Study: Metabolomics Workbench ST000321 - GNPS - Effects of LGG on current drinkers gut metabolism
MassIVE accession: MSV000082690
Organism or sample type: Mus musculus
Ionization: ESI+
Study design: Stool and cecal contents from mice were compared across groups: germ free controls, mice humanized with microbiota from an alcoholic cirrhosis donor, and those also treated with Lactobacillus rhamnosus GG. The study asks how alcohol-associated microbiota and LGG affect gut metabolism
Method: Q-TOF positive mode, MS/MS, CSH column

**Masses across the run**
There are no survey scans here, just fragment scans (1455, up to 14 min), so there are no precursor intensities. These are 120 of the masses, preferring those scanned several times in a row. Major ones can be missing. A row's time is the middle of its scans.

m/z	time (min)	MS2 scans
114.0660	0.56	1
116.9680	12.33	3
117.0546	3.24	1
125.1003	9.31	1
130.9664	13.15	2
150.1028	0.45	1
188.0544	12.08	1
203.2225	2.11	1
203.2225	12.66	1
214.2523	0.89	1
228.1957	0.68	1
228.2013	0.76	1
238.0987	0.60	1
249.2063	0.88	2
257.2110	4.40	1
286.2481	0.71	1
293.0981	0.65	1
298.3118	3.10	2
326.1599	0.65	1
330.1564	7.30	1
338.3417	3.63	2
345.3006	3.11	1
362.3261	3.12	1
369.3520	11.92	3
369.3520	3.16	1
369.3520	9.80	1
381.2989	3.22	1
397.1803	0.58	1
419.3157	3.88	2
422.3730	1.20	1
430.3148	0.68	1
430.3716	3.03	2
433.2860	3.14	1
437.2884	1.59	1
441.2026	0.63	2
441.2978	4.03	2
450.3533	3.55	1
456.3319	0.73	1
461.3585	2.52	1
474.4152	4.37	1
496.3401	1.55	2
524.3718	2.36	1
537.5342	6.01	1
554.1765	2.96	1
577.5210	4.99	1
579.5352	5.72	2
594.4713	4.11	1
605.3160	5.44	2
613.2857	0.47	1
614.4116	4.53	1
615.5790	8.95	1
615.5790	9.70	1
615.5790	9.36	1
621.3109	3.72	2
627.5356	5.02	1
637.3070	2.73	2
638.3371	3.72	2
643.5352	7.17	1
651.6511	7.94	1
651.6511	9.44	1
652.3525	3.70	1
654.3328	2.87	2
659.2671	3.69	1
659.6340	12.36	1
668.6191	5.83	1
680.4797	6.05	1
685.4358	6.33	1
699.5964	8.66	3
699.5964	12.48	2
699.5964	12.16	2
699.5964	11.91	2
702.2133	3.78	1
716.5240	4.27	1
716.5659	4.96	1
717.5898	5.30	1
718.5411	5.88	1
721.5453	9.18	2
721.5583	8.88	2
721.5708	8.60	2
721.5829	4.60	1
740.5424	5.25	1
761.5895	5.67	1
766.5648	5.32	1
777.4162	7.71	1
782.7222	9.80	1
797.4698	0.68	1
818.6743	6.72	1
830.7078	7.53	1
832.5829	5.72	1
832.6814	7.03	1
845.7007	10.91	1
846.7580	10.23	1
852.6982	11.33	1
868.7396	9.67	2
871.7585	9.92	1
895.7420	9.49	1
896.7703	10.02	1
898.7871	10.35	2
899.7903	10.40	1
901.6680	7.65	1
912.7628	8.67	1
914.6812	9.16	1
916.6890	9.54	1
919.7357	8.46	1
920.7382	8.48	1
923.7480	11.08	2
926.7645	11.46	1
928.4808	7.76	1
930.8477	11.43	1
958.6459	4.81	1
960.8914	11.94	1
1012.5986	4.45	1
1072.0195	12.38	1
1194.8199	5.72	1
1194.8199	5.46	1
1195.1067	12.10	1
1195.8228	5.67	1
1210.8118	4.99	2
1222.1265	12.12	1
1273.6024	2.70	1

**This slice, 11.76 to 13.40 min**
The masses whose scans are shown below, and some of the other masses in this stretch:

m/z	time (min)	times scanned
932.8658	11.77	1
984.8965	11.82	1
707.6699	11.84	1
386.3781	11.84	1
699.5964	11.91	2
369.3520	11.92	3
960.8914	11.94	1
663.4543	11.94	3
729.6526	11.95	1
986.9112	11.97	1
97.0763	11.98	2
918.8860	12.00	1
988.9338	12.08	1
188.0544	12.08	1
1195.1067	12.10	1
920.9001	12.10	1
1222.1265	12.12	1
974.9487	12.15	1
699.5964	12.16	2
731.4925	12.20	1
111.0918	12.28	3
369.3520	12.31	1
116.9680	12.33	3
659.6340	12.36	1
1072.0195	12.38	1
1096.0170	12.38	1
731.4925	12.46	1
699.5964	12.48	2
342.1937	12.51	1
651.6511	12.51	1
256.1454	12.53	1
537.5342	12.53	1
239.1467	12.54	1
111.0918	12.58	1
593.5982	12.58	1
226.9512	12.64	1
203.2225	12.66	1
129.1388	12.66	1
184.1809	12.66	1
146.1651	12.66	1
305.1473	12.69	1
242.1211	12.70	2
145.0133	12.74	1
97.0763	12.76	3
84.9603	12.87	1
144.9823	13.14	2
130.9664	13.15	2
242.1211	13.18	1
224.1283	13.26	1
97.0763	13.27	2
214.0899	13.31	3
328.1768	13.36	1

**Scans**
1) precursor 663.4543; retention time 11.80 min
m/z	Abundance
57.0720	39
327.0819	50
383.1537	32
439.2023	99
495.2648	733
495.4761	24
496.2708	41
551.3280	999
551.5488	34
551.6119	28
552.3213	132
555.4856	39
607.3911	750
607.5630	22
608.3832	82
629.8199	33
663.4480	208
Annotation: Ion formula C42H64O4P+; adduct and structure open.

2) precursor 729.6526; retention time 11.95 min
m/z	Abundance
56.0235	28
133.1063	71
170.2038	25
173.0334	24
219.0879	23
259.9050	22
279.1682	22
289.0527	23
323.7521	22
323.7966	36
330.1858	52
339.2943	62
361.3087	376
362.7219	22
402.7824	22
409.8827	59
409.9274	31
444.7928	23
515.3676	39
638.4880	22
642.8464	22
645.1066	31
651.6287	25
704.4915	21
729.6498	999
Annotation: Likely the lipid CE 22:1 (C49H86O2, [M+Na]+). This ion alone may not settle the call. (p = 0.73).
Fragment ions:
  361.3087 = C24H41O2+
  729.6498 = precursor

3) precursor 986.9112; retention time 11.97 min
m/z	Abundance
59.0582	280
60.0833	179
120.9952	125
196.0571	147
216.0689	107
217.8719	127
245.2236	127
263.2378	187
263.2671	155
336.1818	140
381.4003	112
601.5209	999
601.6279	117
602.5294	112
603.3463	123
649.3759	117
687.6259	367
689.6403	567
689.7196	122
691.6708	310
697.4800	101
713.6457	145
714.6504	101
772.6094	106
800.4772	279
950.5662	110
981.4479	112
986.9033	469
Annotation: Best ion formula, uncertain: C63H120NO6+.

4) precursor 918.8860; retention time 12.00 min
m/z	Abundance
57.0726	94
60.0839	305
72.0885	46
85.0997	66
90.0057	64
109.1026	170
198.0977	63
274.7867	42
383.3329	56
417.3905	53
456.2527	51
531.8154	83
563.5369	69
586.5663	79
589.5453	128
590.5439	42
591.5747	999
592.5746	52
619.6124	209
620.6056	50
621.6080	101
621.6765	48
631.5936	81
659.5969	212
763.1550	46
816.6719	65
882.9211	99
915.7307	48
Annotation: Best ion formula, uncertain: C59H116NO5+.

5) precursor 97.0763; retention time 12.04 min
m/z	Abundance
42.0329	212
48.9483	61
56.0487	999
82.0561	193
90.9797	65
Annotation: Ion formula C5H9N2+; adduct and structure open. (p = 1.00).
Fragment ions:
  42.0329 = C2H4N+ (C3H5N lost)
  56.0487 = C3H6N+ (C2H3N lost)

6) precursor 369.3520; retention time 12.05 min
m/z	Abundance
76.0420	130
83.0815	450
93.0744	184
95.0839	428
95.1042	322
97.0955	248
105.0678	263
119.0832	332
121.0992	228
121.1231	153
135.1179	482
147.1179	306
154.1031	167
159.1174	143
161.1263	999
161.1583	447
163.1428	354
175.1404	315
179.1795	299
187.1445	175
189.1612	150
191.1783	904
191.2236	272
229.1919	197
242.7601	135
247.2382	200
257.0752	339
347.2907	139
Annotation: Ion formula C27H45+; adduct and structure open. This scan alone may not settle the call. Much of the strong signal is not assigned to this ion.

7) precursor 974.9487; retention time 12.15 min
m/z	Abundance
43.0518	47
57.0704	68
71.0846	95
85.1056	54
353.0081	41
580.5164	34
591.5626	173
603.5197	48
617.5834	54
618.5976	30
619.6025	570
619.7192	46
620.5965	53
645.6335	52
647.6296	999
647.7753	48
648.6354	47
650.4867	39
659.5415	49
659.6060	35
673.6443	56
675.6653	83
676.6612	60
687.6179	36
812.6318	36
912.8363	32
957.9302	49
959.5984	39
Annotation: Best ion formula, uncertain: C63H124NO5+.
Fragment ions:
  57.0704 = C4H9+
  71.0846 = C5H11+
  617.5834 = C41H77O3+
  620.5965 = C40H78NO3+
  647.6296 = C43H83O3+

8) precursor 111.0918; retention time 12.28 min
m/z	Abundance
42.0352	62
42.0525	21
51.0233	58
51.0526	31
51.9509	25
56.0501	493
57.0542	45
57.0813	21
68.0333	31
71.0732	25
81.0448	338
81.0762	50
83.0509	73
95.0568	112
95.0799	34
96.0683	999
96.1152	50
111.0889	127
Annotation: Ion formula C6H11N2+; adduct and structure open. (p = 1.00).
Fragment ions:
  51.0233 = C4H3+ (C2H8N2 lost)
  56.0501 = C3H6N+ (C3H5N lost)
  81.0448 = C4H5N2+ (C2H6 lost)

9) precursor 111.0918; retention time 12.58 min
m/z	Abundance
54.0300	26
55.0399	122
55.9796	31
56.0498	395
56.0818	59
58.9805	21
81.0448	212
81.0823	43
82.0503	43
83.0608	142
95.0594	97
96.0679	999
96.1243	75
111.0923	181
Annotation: Ion formula C6H11N2+; adduct and structure open. (p = 1.00).
Fragment ions:
  56.0498 = C3H6N+ (C3H5N lost)
  81.0448 = C4H5N2+ (C2H6 lost)
  83.0608 = C4H7N2+ (C2H4 lost)
  95.0594 = C5H7N2+ (CH4 lost)
  111.0923 = precursor

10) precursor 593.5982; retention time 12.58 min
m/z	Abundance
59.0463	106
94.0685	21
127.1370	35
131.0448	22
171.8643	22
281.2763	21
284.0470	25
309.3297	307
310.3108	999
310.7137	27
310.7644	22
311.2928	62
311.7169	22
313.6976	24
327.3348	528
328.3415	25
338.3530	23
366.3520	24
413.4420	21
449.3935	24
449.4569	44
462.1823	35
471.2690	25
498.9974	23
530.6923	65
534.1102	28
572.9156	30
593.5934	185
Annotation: Ion formula C38H77N2O2+; adduct and structure open. This scan alone may not settle the call.

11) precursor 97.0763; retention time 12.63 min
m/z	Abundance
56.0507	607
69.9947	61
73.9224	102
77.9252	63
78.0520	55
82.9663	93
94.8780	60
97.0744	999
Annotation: Ion formula C5H9N2+; adduct and structure open. This scan alone may not settle the call.

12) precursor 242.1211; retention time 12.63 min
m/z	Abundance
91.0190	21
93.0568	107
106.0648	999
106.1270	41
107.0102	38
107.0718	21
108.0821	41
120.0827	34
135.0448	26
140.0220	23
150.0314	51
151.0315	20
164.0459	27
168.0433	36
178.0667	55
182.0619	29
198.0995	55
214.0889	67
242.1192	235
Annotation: Best ion formula, uncertain: C12H20NO2S+. This scan alone may not settle the call. (p = 0.75).
Fragment ions:
  93.0568 = C6H7N+•
  106.0648 = C7H8N+ (C5H12O2S lost)
  214.0889 = C10H16NO2S+ (C2H4 lost)
  242.1192 = precursor

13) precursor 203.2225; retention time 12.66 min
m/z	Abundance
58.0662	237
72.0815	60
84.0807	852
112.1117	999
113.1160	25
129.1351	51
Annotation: Neutral formula C10H26N4 ([M+H]+); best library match Spermine, SMILES NCCCNCCCCNCCCN.
Fragment ions:
  84.0807 = C5H10N+

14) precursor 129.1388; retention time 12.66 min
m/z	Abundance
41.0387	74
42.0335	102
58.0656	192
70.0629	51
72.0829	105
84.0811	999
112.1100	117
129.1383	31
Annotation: Ion formula C7H17N2+; adduct and structure open. May be an in-source fragment. (p = 1.00).
Fragment ions:
  41.0387 = C3H5+ (C4H12N2 lost)
  42.0335 = C2H4N+ (C5H13N lost)
  58.0656 = C3H8N+ (C4H9N lost)
  84.0811 = C5H10N+ (C2H7N lost)
  129.1383 = precursor

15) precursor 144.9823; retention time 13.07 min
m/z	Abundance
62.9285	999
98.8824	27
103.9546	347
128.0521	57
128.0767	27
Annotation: Reads as inorganic or metal-containing ion. (p = 0.65)

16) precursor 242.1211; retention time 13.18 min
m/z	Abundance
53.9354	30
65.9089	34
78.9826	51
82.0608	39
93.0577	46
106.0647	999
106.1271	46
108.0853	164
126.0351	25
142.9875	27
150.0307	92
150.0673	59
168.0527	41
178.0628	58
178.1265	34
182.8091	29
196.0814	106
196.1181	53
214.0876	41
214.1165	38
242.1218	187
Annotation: Likely formula C12H19NO2S ([M+H]+, ion C12H20NO2S+). (p = 0.78). Class: Benzene and substituted derivatives. This scan alone may not settle the call.
Fragment ions:
  106.0647 = C7H8N+ (C5H12O2S lost)
  242.1218 = precursor

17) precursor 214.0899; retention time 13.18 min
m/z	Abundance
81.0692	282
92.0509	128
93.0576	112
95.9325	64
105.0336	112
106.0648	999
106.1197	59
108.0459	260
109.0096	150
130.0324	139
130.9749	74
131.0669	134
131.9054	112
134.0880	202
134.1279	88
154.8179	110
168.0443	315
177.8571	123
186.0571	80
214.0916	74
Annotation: Best ion formula, uncertain: C10H16NO2S+. (p = 0.55).
Fragment ions:
  81.0692 = C6H9+ (C4H7NO2S lost)
  93.0576 = C6H7N+•
  105.0336 = C7H5O+
  106.0648 = C7H8N+ (C3H8O2S lost)
  109.0096 = C6H5S+ (C4H11NO2 lost)
  130.0324 = C5H8NOS+ (C5H8O lost)
  186.0571 = C8H12NO2S+ (C2H4 lost)

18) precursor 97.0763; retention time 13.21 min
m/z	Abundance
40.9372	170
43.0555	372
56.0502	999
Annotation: Ion formula C5H9N2+; adduct and structure open. This scan alone may not settle the call. (p = 0.94).
Fragment ions:
  56.0502 = C3H6N+ (C2H3N lost)

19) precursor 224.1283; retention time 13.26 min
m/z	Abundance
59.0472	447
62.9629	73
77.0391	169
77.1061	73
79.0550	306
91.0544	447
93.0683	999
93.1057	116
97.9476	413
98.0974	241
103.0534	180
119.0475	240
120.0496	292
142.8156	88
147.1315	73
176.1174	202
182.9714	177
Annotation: Ion formula C12H18NO3+; adduct and structure open. Much of the strong signal is not assigned to this ion.

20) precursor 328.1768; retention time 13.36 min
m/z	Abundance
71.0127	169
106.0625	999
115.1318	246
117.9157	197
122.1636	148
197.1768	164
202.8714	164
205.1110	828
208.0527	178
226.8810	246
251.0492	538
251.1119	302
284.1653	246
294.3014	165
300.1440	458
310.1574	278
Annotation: Precursor loses C2H4 to 300.1440. Small ions: 71.0127 C3H3O2+.

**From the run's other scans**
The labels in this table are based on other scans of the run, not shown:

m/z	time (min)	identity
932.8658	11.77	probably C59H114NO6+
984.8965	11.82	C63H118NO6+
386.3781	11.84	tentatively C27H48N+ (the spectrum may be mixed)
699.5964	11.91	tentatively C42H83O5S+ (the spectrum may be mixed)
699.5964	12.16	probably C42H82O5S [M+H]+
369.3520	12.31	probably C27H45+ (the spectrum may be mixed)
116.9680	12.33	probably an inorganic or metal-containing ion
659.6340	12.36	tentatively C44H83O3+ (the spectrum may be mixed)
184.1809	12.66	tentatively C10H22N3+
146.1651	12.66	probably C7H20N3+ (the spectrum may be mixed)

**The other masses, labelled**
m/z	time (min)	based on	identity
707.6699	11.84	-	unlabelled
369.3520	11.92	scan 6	probably C27H45+ (the spectrum may be mixed)
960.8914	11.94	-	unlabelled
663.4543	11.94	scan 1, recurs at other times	probably C42H64O4P+ (perhaps background, or a peak's tail)
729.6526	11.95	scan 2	likely CE 22:1, C49H86O2 [M+Na]+
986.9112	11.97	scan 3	tentatively C63H120NO6+
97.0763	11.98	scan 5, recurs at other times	C5H9N2+ (perhaps background, or a peak's tail)
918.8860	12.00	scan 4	tentatively C59H116NO5+
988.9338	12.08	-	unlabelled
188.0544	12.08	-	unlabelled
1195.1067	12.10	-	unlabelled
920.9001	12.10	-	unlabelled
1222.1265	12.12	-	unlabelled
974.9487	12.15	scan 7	tentatively C63H124NO5+
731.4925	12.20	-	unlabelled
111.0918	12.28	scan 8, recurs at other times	C6H11N2+ (perhaps background, or a peak's tail)
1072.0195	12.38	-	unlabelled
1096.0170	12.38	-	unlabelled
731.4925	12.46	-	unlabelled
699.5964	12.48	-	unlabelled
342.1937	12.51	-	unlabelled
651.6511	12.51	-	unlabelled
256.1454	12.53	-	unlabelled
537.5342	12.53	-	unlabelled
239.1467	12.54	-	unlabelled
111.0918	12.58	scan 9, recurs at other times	C6H11N2+ (perhaps background, or a peak's tail)
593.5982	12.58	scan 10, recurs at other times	probably C38H77N2O2+ (perhaps background, or a peak's tail)
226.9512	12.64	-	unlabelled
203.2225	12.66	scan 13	putatively Spermine, C10H26N4 [M+H]+
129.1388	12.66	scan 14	C7H17N2+
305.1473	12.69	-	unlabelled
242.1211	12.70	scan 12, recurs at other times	tentatively C12H20NO2S+ (perhaps background, or a peak's tail)
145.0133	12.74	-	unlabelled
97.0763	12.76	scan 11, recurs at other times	probably C5H9N2+ (perhaps background, or a peak's tail)
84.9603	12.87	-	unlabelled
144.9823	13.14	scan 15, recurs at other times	probably an inorganic or metal-containing ion (perhaps background, or a peak's tail)
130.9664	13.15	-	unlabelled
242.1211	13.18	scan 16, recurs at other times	probably C12H19NO2S [M+H]+ (perhaps background, or a peak's tail)
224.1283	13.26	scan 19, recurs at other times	probably C12H18NO3+ (the spectrum may be mixed) (perhaps background, or a peak's tail)
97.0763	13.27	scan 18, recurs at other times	probably C5H9N2+ (perhaps background, or a peak's tail)
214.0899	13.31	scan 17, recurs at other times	tentatively C10H16NO2S+ (perhaps background, or a peak's tail)
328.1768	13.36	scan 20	unlabelled